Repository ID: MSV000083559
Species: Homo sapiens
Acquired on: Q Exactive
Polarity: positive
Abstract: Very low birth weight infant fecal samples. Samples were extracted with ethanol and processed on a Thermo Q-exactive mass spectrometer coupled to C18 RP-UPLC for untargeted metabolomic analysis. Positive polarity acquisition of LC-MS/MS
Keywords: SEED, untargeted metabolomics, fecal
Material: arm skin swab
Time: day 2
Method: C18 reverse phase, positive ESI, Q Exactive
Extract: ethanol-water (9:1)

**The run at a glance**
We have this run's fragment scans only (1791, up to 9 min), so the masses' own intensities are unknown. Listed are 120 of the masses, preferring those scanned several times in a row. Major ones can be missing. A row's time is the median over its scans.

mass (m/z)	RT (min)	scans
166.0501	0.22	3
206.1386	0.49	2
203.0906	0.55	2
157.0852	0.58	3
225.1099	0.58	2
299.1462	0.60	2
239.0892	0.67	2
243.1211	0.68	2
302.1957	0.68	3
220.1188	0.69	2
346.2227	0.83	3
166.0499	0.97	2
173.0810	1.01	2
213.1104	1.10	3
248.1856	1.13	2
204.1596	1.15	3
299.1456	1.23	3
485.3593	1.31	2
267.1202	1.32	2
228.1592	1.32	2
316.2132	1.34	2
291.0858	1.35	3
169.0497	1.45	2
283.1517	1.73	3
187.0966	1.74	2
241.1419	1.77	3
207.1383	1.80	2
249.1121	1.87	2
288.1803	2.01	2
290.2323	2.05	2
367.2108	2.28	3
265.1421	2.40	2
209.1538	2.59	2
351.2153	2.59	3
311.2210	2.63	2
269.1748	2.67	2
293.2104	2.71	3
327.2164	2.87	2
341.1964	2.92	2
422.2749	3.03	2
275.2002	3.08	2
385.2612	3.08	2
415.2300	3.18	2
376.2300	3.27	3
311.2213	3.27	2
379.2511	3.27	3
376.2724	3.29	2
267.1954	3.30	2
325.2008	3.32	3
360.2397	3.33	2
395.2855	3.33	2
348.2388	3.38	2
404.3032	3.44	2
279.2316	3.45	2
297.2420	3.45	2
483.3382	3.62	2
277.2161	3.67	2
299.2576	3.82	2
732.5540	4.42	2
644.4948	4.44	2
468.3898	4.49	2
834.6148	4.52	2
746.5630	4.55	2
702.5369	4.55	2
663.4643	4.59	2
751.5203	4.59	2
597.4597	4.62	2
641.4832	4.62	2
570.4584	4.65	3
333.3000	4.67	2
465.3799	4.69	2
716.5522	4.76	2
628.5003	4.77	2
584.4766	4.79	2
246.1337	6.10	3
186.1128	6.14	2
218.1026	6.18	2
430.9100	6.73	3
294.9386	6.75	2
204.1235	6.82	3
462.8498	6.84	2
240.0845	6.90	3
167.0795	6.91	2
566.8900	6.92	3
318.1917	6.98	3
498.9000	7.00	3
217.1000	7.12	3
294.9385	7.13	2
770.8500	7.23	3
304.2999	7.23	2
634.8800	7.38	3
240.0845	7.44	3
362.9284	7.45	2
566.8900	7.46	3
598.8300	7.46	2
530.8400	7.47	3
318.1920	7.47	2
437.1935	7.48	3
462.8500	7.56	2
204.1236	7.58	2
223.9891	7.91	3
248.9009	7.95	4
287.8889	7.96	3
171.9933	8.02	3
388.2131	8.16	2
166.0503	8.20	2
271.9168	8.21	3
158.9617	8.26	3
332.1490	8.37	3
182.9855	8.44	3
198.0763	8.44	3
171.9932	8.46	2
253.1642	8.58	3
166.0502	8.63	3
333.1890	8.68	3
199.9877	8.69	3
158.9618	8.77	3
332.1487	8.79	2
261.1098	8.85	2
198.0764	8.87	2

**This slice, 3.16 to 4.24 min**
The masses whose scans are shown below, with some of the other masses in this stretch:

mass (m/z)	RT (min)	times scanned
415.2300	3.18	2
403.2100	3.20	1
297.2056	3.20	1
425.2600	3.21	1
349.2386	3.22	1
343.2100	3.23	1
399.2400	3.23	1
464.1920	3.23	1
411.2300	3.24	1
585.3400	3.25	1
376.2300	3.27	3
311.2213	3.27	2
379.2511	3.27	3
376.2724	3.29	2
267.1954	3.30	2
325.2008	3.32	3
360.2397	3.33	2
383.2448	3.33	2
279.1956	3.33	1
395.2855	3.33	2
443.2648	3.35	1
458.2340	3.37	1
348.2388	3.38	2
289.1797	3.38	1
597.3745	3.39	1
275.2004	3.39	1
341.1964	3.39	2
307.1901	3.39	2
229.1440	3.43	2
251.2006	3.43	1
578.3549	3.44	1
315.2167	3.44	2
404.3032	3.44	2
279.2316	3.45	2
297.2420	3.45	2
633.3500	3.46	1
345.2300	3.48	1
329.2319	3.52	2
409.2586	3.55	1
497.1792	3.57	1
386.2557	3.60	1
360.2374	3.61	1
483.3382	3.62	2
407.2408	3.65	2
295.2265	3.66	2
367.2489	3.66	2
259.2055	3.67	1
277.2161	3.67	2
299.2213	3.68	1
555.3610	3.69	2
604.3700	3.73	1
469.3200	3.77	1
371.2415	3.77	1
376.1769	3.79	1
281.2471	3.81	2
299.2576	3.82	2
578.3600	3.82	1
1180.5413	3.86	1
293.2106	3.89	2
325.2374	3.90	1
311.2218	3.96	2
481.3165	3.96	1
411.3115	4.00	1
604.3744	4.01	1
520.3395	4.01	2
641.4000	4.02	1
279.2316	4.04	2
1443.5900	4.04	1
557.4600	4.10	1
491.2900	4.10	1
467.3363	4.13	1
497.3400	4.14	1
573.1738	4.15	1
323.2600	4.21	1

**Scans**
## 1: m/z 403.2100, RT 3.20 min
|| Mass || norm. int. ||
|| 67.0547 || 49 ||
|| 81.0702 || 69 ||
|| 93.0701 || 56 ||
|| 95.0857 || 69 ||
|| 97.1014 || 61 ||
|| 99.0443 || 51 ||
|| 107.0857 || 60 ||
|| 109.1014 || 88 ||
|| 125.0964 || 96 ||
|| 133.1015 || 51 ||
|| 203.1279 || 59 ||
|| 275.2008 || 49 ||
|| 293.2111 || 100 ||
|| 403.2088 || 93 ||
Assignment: Best ion formula, uncertain: C21H32NaO6+. This ion alone may not settle the call.
Assigned peaks: m/z 403.2088 C21H32NaO6+ (precursor); m/z 293.2111 C18H29O3+; m/z 275.2008 C18H27O2+; m/z 203.1279 C10H19O4+; m/z 133.1015 C10H13+; m/z 125.0964 C8H13O+; m/z 109.1014 C8H13+; m/z 107.0857 C8H11+; m/z 99.0443 C5H7O2+; m/z 97.1014 C7H13+; m/z 95.0857 C7H11+; m/z 93.0701 C7H9+; m/z 81.0702 C6H9+; m/z 67.0547 C5H7+

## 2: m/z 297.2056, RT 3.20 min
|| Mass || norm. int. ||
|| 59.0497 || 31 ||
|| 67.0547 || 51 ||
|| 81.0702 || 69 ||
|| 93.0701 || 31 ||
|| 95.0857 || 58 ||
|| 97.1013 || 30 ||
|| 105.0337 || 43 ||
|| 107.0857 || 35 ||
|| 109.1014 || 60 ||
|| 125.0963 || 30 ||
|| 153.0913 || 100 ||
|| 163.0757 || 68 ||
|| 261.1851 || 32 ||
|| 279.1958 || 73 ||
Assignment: Level 3: related to FA 18:3;O, with +O -CH2 (+1.9793 Da). (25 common, 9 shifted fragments) That gives C17H28O4 ([M+H]+). The link is tentative.
Assigned peaks: m/z 279.1958 C17H27O3+ (H2O lost); m/z 261.1851 C17H25O2+ (2 H2O lost); m/z 153.0913 C9H13O2+; m/z 125.0963 C8H13O+; m/z 109.1014 C8H13+; m/z 107.0857 C8H11+; m/z 97.1013 C7H13+; m/z 95.0857 C7H11+; m/z 93.0701 C7H9+; m/z 81.0702 C6H9+; m/z 67.0547 C5H7+; m/z 59.0497 C3H7O+

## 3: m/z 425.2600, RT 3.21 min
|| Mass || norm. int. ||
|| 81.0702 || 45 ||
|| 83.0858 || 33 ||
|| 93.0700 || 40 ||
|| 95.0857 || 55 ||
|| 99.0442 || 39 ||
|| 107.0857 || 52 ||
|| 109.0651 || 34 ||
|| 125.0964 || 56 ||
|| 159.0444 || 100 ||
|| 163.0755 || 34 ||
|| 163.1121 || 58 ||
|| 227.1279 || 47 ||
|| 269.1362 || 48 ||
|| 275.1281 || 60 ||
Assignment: By mass alone: 163.1121 C11H15O+, 125.0964 C8H13O+, 109.0651 C7H9O+, 107.0857 C8H11+, 99.0442 C5H7O2+, 95.0857 C7H11+, 93.0700 C7H9+, 83.0858 C6H11+, 81.0702 C6H9+. No formula scored well. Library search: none.

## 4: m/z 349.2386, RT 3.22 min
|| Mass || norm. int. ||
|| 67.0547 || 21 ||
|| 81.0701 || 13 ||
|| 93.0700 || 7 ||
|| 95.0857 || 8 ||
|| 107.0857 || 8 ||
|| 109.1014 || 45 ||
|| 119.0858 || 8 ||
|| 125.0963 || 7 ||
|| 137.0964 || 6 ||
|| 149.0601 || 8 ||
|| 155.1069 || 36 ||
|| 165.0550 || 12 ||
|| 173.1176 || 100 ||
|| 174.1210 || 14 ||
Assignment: Ion formula C21H33O4+; adduct and structure open. This scan alone may not settle the call.
Assigned peaks: m/z 173.1176 C9H17O3+; m/z 165.0550 C9H9O3+; m/z 155.1069 C9H15O2+; m/z 149.0601 C9H9O2+; m/z 137.0964 C9H13O+; m/z 125.0963 C8H13O+; m/z 119.0858 C9H11+; m/z 109.1014 C8H13+; m/z 107.0857 C8H11+; m/z 95.0857 C7H11+; m/z 93.0700 C7H9+; m/z 81.0701 C6H9+; m/z 67.0547 C5H7+

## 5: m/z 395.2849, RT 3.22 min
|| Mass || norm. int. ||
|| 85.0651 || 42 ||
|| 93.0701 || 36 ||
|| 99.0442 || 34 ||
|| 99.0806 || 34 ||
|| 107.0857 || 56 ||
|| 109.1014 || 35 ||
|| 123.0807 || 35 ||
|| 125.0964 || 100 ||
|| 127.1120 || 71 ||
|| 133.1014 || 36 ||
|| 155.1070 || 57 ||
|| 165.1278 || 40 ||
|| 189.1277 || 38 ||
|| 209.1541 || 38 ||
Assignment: By mass alone: 165.1278 C11H17O+, 155.1070 C9H15O2+, 133.1014 C10H13+, 127.1120 C8H15O+, 125.0964 C8H13O+, 123.0807 C8H11O+, 109.1014 C8H13+, 107.0857 C8H11+, 99.0806 C6H11O+, 99.0442 C5H7O2+, 93.0701 C7H9+, 85.0651 C5H9O+. No formula scored well. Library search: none.

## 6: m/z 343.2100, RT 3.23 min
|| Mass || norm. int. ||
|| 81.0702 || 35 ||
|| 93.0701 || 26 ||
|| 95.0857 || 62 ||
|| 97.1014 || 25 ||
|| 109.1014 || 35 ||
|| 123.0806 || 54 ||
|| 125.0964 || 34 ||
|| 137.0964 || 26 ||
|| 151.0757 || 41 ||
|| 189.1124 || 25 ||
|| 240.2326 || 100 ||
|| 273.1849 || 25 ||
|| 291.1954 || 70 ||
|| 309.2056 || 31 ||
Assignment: By mass alone: 137.0964 C9H13O+, 125.0964 C8H13O+, 123.0806 C8H11O+, 109.1014 C8H13+, 97.1014 C7H13+, 95.0857 C7H11+, 93.0701 C7H9+, 81.0702 C6H9+. No formula scored well. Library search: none.

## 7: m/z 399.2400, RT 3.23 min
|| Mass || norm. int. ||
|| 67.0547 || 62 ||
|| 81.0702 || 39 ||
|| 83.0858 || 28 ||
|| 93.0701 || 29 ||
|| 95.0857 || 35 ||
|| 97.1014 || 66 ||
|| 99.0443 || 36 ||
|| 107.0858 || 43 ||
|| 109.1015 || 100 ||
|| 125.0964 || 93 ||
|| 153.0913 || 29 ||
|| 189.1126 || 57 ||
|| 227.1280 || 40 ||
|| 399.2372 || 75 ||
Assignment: Ion C21H35O7+, likely [M+H]+ of C21H34O7; structure open.
Assigned peaks: m/z 399.2372 C21H35O7+ (precursor); m/z 227.1280 C12H19O4+; m/z 189.1126 C9H17O4+; m/z 153.0913 C9H13O2+; m/z 125.0964 C8H13O+; m/z 109.1015 C8H13+; m/z 107.0858 C8H11+; m/z 99.0443 C5H7O2+; m/z 97.1014 C7H13+; m/z 95.0857 C7H11+; m/z 93.0701 C7H9+; m/z 83.0858 C6H11+; m/z 81.0702 C6H9+; m/z 67.0547 C5H7+

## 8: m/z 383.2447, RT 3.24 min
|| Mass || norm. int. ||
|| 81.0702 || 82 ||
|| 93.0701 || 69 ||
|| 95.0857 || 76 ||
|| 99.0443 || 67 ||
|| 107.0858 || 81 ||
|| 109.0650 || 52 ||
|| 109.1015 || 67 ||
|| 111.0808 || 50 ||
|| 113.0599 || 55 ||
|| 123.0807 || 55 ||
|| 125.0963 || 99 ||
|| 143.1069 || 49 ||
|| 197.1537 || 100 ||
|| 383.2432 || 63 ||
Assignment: Best ion formula, uncertain: C21H35O6+.
Assigned peaks: m/z 383.2432 C21H35O6+ (precursor); m/z 197.1537 C12H21O2+; m/z 143.1069 C8H15O2+; m/z 125.0963 C8H13O+; m/z 123.0807 C8H11O+; m/z 113.0599 C6H9O2+; m/z 111.0808 C7H11O+; m/z 109.1015 C8H13+; m/z 109.0650 C7H9O+; m/z 107.0858 C8H11+; m/z 99.0443 C5H7O2+; m/z 95.0857 C7H11+; m/z 93.0701 C7H9+; m/z 81.0702 C6H9+

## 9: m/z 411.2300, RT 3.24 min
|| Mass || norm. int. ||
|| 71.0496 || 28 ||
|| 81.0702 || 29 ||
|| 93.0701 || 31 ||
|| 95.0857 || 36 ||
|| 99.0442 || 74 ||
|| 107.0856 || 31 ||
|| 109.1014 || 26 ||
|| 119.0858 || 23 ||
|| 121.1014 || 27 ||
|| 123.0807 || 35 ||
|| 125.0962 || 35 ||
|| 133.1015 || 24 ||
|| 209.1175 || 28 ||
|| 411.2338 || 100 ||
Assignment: Best ion formula, uncertain: C21H35N2O4S+. This ion alone may not settle the call.
Assigned peaks: m/z 411.2338 C21H35N2O4S+ (precursor); m/z 209.1175 C12H17O3+; m/z 133.1015 C10H13+; m/z 125.0962 C8H13O+; m/z 123.0807 C8H11O+; m/z 121.1014 C9H13+; m/z 119.0858 C9H11+; m/z 109.1014 C8H13+; m/z 107.0856 C8H11+; m/z 99.0442 C5H7O2+; m/z 95.0857 C7H11+; m/z 93.0701 C7H9+; m/z 81.0702 C6H9+; m/z 71.0496 C4H7O+

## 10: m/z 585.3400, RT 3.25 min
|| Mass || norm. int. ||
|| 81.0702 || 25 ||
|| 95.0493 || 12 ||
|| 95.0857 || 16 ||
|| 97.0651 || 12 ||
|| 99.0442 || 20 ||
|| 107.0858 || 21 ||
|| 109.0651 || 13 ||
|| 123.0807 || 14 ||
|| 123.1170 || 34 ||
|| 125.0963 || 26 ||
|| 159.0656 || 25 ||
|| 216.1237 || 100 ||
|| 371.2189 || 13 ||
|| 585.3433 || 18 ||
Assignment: By mass alone: 125.0963 C8H13O+, 123.1170 C9H15+, 123.0807 C8H11O+, 109.0651 C7H9O+, 107.0858 C8H11+, 99.0442 C5H7O2+, 97.0651 C6H9O+, 95.0857 C7H11+, 95.0493 C6H7O+, 81.0702 C6H9+. Formula candidates: C29H49N2O10+, score 0.15. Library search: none.

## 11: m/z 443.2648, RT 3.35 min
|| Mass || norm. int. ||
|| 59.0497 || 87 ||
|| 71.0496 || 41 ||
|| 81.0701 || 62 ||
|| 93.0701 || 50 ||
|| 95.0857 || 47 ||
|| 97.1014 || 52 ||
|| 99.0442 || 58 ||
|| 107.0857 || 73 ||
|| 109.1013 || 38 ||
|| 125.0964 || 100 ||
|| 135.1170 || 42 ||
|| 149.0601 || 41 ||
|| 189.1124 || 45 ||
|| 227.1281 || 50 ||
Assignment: Ion formula C23H39O8+; adduct and structure open.
Assigned peaks: m/z 227.1281 C12H19O4+; m/z 189.1124 C9H17O4+; m/z 149.0601 C9H9O2+; m/z 135.1170 C10H15+; m/z 125.0964 C8H13O+; m/z 109.1013 C8H13+; m/z 107.0857 C8H11+; m/z 99.0442 C5H7O2+; m/z 97.1014 C7H13+; m/z 95.0857 C7H11+; m/z 93.0701 C7H9+; m/z 81.0701 C6H9+; m/z 71.0496 C4H7O+; m/z 59.0497 C3H7O+

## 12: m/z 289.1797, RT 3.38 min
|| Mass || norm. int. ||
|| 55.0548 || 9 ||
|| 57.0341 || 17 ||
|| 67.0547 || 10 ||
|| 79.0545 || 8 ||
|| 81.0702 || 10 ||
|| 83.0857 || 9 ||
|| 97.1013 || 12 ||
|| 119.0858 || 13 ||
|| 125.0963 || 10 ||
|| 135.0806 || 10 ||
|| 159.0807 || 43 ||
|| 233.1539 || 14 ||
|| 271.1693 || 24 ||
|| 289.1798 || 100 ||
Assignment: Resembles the [M+H-H2O]+ spectrum of FA 18:4;O (m/z 275.2006); the precursor differs by +O -H2. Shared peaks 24, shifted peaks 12. Ion formula C18H25O3+. The link is tentative.
Assigned peaks: m/z 289.1798 C18H25O3+ (precursor); m/z 271.1693 C18H23O2+ (H2O lost); m/z 233.1539 C15H21O2+ (C3H4O lost); m/z 159.0807 C11H11O+; m/z 135.0806 C9H11O+; m/z 125.0963 C8H13O+; m/z 119.0858 C9H11+; m/z 97.1013 C7H13+; m/z 83.0857 C6H11+; m/z 81.0702 C6H9+; m/z 79.0545 C6H7+; m/z 67.0547 C5H7+; m/z 57.0341 C3H5O+; m/z 55.0548 C4H7+

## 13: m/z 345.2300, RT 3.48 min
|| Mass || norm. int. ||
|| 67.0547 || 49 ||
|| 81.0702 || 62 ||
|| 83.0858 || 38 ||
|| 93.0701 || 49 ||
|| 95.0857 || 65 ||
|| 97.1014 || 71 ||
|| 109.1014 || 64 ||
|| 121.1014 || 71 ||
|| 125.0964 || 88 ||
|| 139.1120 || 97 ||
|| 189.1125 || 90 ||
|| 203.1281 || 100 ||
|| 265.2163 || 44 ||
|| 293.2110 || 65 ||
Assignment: By mass alone: 139.1120 C9H15O+, 125.0964 C8H13O+, 121.1014 C9H13+, 109.1014 C8H13+, 97.1014 C7H13+, 95.0857 C7H11+, 93.0701 C7H9+, 83.0858 C6H11+, 81.0702 C6H9+, 67.0547 C5H7+. No formula scored well. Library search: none.

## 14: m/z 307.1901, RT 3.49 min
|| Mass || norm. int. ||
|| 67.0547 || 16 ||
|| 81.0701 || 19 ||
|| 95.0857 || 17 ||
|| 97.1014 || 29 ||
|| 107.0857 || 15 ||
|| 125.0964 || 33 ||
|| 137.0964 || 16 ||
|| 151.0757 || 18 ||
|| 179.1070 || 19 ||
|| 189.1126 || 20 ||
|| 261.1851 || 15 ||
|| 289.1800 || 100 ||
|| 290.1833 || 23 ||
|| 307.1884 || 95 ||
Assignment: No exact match. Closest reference: FA 18:2;O3 ([M+H-2H2O]+ 293.2111), shifted by +13.9793 (+O -H2). 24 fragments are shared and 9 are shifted. Ion formula C18H27O4+. The formula is firmer than the structure.
Assigned peaks: m/z 307.1884 C18H27O4+ (precursor); m/z 289.1800 C18H25O3+ (H2O lost); m/z 261.1851 C17H25O2+ (CH2O2 lost); m/z 189.1126 C9H17O4+; m/z 151.0757 C9H11O2+; m/z 137.0964 C9H13O+; m/z 125.0964 C8H13O+; m/z 107.0857 C8H11+; m/z 97.1014 C7H13+; m/z 95.0857 C7H11+; m/z 81.0701 C6H9+; m/z 67.0547 C5H7+

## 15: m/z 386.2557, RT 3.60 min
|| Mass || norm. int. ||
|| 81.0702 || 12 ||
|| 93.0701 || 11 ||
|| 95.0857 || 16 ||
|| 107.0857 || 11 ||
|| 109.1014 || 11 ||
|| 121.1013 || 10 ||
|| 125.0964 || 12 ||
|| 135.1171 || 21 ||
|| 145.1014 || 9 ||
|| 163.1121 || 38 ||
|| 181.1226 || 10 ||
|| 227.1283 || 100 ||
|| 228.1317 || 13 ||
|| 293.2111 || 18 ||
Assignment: Best ion formula, uncertain: C20H36NO6+. This scan alone may not settle the call.
Assigned peaks: m/z 293.2111 C18H29O3+ (C2H7NO3 lost); m/z 227.1283 C12H19O4+; m/z 181.1226 C11H17O2+; m/z 163.1121 C11H15O+; m/z 145.1014 C11H13+; m/z 135.1171 C10H15+; m/z 125.0964 C8H13O+; m/z 121.1013 C9H13+; m/z 109.1014 C8H13+; m/z 107.0857 C8H11+; m/z 95.0857 C7H11+; m/z 93.0701 C7H9+; m/z 81.0702 C6H9+

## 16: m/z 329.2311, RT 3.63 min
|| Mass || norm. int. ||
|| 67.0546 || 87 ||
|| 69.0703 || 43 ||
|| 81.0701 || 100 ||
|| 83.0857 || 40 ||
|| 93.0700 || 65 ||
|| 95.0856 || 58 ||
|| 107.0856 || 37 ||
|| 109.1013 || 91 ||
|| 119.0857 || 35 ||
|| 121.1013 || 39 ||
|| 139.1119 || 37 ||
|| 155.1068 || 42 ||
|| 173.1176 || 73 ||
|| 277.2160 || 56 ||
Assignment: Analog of FA 18:3;O; mass difference +34.0055, +H2O2. (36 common, 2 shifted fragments) Ion C18H33O5+, neutral C18H32O5. Probably two hydroxyls across a double bond; the site is not known. The link is tentative.
Assigned peaks: m/z 155.1068 C9H15O2+; m/z 121.1013 C9H13+; m/z 119.0857 C9H11+; m/z 109.1013 C8H13+; m/z 107.0856 C8H11+; m/z 95.0856 C7H11+; m/z 93.0700 C7H9+; m/z 83.0857 C6H11+; m/z 81.0701 C6H9+; m/z 69.0703 C5H9+; m/z 67.0546 C5H7+

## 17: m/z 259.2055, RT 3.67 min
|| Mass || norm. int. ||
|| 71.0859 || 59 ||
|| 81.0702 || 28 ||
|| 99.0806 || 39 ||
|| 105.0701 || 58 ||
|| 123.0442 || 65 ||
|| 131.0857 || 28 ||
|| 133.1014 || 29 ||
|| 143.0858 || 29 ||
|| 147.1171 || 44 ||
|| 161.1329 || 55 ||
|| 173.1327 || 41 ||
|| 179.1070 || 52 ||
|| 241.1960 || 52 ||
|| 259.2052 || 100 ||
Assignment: Ion formula C18H27O+; adduct and structure open.
Assigned peaks: m/z 259.2052 C18H27O+ (precursor); m/z 241.1960 C18H25+ (H2O lost); m/z 173.1327 C13H17+ (C5H10O lost); m/z 161.1329 C12H17+ (C6H10O lost); m/z 147.1171 C11H15+; m/z 143.0858 C11H11+; m/z 133.1014 C10H13+; m/z 131.0857 C10H11+; m/z 105.0701 C8H9+; m/z 99.0806 C6H11O+; m/z 81.0702 C6H9+; m/z 71.0859 C5H11+

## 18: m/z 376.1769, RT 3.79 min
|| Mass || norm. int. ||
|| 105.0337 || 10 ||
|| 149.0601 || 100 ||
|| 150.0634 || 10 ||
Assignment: Best structure, with high confidence: Triethylene glycol dibenzoate, O=C(OCCOCCOCCOC(=O)c1ccccc1)c1ccccc1 (C20H22O6, [M+NH4]+). Likely class: Benzene and substituted derivatives.
Assigned peaks: m/z 149.0601 C9H9O2+; m/z 105.0337 C7H5O+ benzoyl
Ranked candidates for C20H22O6 [M+NH4]+: Triethylene glycol dibenzoate, O=C(OCCOCCOCCOC(=O)c1ccccc1)c1ccccc1: 97%; other: 3%

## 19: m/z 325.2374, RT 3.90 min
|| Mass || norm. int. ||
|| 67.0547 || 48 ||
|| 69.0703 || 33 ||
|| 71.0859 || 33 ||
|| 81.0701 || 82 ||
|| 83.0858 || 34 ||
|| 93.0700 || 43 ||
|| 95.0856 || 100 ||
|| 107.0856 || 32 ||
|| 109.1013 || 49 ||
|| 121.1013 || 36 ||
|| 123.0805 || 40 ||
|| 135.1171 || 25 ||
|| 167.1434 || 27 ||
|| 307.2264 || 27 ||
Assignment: Level 3: related to FA 20:3;O2, with -CH2 (-14.0157 Da). (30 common, 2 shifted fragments) That gives C19H32O4 ([M+H]+). The link is tentative.
Assigned peaks: m/z 135.1171 C10H15+; m/z 123.0805 C8H11O+; m/z 121.1013 C9H13+; m/z 109.1013 C8H13+; m/z 107.0856 C8H11+; m/z 95.0856 C7H11+; m/z 93.0700 C7H9+; m/z 83.0858 C6H11+; m/z 81.0701 C6H9+; m/z 71.0859 C5H11+; m/z 69.0703 C5H9+; m/z 67.0547 C5H7+

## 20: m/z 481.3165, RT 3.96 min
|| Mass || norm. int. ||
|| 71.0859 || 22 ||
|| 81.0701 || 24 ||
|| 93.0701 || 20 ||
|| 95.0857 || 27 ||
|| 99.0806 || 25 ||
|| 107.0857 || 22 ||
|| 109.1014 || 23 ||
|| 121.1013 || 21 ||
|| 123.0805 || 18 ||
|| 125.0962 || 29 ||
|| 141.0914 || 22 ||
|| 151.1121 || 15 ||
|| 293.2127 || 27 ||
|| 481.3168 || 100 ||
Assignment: Ion formula C27H45O7+; adduct and structure open.
Assigned peaks: m/z 481.3168 C27H45O7+ (precursor); m/z 293.2127 C18H29O3+; m/z 151.1121 C10H15O+; m/z 141.0914 C8H13O2+; m/z 125.0962 C8H13O+; m/z 123.0805 C8H11O+; m/z 121.1013 C9H13+; m/z 109.1014 C8H13+; m/z 107.0857 C8H11+; m/z 99.0806 C6H11O+; m/z 95.0857 C7H11+; m/z 93.0701 C7H9+; m/z 81.0701 C6H9+; m/z 71.0859 C5H11+

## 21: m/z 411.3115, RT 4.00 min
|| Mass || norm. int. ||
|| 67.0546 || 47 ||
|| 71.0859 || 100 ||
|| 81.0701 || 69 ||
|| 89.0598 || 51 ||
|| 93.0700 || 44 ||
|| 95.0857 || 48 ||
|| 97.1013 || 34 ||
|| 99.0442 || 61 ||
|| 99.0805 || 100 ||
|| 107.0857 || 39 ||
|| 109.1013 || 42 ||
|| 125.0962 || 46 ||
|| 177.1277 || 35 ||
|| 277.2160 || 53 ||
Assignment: C24H43O5+ fits the precursor's mass; [M+H]+ of C24H42O5. Structure not assigned.
Assigned peaks: m/z 277.2160 C18H29O2+; m/z 177.1277 C12H17O+; m/z 125.0962 C8H13O+; m/z 109.1013 C8H13+; m/z 107.0857 C8H11+; m/z 99.0805 C6H11O+; m/z 99.0442 C5H7O2+; m/z 97.1013 C7H13+; m/z 95.0857 C7H11+; m/z 93.0700 C7H9+; m/z 81.0701 C6H9+; m/z 71.0859 C5H11+; m/z 67.0546 C5H7+

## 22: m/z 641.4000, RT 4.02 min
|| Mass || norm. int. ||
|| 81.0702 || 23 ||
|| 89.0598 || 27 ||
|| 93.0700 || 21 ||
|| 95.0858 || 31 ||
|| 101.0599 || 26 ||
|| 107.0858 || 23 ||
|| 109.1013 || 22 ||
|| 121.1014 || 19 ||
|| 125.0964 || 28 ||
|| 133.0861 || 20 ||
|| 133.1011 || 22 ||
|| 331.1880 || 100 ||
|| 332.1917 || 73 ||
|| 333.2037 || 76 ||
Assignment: By mass alone: 133.1011 C10H13+, 133.0861 C6H13O3+, 125.0964 C8H13O+, 121.1014 C9H13+, 109.1013 C8H13+, 107.0858 C8H11+, 101.0599 C5H9O2+, 95.0858 C7H11+, 93.0700 C7H9+, 89.0598 C4H9O2+, 81.0702 C6H9+. No formula scored well. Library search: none.

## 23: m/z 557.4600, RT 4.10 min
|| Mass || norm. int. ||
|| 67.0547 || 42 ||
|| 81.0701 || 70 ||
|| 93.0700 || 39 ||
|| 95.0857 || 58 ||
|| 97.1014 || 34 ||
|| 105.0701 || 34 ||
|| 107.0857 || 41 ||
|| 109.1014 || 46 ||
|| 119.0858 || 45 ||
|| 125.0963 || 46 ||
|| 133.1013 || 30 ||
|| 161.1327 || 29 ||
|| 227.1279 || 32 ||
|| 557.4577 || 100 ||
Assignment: Ion formula C36H61O4+; adduct and structure open. Likely class: Fatty Acyls.
Assigned peaks: m/z 557.4577 C36H61O4+ (precursor); m/z 227.1279 C12H19O4+; m/z 161.1327 C12H17+; m/z 133.1013 C10H13+; m/z 125.0963 C8H13O+; m/z 119.0858 C9H11+; m/z 109.1014 C8H13+; m/z 107.0857 C8H11+; m/z 105.0701 C8H9+; m/z 97.1014 C7H13+; m/z 95.0857 C7H11+; m/z 93.0700 C7H9+; m/z 81.0701 C6H9+; m/z 67.0547 C5H7+

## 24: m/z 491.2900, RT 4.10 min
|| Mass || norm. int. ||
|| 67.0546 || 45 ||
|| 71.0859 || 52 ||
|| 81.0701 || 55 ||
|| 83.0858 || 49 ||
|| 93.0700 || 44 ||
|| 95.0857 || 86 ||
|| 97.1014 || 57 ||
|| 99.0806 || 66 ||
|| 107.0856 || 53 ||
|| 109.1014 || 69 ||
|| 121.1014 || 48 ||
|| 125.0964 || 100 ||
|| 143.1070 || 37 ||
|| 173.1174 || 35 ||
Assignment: By mass alone: 173.1174 C9H17O3+, 143.1070 C8H15O2+, 125.0964 C8H13O+, 121.1014 C9H13+, 109.1014 C8H13+, 107.0856 C8H11+, 99.0806 C6H11O+, 97.1014 C7H13+, 95.0857 C7H11+, 93.0700 C7H9+, 83.0858 C6H11+, 81.0701 C6H9+, 71.0859 C5H11+, 67.0546 C5H7+. Formula candidates: C30H39N2O4+, score 0.16. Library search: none.

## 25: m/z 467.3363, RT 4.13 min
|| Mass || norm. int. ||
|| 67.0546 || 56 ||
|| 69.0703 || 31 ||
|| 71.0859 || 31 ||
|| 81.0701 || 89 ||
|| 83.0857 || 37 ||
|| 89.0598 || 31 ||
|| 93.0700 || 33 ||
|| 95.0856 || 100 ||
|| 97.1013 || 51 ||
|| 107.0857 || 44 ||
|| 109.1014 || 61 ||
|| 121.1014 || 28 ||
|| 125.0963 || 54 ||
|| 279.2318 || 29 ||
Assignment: Ion formula C27H47O6+; adduct and structure open. Likely class: Fatty Acyls.
Assigned peaks: m/z 279.2318 C18H31O2+; m/z 125.0963 C8H13O+; m/z 121.1014 C9H13+; m/z 109.1014 C8H13+; m/z 107.0857 C8H11+; m/z 97.1013 C7H13+; m/z 95.0856 C7H11+; m/z 93.0700 C7H9+; m/z 83.0857 C6H11+; m/z 81.0701 C6H9+; m/z 71.0859 C5H11+; m/z 69.0703 C5H9+; m/z 67.0546 C5H7+

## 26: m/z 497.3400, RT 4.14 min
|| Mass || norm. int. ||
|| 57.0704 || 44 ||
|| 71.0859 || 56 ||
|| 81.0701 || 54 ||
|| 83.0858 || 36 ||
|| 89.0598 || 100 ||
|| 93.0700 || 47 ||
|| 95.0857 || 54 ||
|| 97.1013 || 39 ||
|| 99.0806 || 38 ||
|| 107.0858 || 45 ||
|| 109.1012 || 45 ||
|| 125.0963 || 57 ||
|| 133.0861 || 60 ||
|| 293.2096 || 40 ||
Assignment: By mass alone: 133.0861 C6H13O3+, 125.0963 C8H13O+, 109.1012 C8H13+, 107.0858 C8H11+, 99.0806 C6H11O+, 97.1013 C7H13+, 95.0857 C7H11+, 93.0700 C7H9+, 89.0598 C4H9O2+, 83.0858 C6H11+, 81.0701 C6H9+, 71.0859 C5H11+, 57.0704 C4H9+. No formula scored well. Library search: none.

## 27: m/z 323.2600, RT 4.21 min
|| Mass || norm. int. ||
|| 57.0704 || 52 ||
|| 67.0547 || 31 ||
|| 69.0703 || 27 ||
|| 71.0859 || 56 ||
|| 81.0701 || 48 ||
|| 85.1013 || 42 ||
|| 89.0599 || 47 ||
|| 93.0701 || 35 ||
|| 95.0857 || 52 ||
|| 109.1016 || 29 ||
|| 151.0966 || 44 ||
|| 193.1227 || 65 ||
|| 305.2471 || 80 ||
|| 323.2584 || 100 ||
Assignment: Ion formula C20H35O3+; adduct and structure open.
Assigned peaks: m/z 323.2584 C20H35O3+ (precursor); m/z 305.2471 C20H33O2+ (H2O lost); m/z 193.1227 C12H17O2+; m/z 109.1016 C8H13+; m/z 95.0857 C7H11+; m/z 93.0701 C7H9+; m/z 85.1013 C6H13+; m/z 81.0701 C6H9+; m/z 71.0859 C5H11+; m/z 69.0703 C5H9+; m/z 67.0547 C5H7+; m/z 57.0704 C4H9+

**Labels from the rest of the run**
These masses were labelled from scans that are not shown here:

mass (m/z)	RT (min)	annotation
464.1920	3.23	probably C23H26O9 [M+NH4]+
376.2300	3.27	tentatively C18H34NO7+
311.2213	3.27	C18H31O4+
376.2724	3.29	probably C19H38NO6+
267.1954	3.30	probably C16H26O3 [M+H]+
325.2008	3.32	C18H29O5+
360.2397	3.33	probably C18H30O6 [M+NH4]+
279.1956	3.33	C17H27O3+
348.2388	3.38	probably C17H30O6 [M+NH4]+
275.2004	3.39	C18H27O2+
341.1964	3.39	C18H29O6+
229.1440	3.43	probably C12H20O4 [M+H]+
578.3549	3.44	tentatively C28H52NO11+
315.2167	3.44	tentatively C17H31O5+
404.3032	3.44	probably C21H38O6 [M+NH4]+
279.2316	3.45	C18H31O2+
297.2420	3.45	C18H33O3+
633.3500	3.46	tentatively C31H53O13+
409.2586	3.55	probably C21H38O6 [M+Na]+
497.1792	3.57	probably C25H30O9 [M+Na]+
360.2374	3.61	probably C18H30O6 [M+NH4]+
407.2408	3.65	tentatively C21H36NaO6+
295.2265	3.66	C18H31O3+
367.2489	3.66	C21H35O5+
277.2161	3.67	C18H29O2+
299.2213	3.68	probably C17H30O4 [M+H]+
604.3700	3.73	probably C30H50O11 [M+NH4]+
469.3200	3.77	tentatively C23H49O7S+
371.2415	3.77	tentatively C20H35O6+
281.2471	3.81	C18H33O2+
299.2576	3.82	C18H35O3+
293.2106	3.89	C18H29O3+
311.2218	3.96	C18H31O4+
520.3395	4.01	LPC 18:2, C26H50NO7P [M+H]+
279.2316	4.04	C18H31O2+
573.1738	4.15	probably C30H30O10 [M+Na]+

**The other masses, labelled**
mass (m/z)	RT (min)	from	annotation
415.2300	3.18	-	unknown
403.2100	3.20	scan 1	tentatively C21H32NaO6+
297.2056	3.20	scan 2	probably C17H28O4 [M+H]+
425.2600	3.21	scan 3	unknown
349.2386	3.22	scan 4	probably C21H33O4+
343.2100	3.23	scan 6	unknown
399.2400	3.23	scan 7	probably C21H34O7 [M+H]+
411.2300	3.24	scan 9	tentatively C21H35N2O4S+
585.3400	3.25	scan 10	unknown
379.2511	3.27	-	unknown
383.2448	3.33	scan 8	tentatively C21H35O6+
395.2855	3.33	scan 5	unknown
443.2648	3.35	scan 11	C23H39O8+
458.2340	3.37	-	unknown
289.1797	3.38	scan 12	C18H25O3+
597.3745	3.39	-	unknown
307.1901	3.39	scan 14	C18H27O4+
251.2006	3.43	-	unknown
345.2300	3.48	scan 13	unknown
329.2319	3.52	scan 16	C18H33O5+
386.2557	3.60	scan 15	tentatively C20H36NO6+
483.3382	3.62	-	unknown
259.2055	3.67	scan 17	C18H27O+
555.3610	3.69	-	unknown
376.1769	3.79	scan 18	Triethylene glycol dibenzoate, C20H22O6 [M+NH4]+, usually a lab contaminant
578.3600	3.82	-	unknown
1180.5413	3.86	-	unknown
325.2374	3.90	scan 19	probably C19H32O4 [M+H]+
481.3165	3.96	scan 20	C27H45O7+
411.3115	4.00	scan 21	probably C24H42O5 [M+H]+
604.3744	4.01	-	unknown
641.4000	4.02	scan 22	unknown
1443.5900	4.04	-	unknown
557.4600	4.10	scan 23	C36H61O4+
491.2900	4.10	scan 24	unknown
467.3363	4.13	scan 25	C27H47O6+
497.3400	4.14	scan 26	unknown
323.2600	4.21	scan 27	C20H35O3+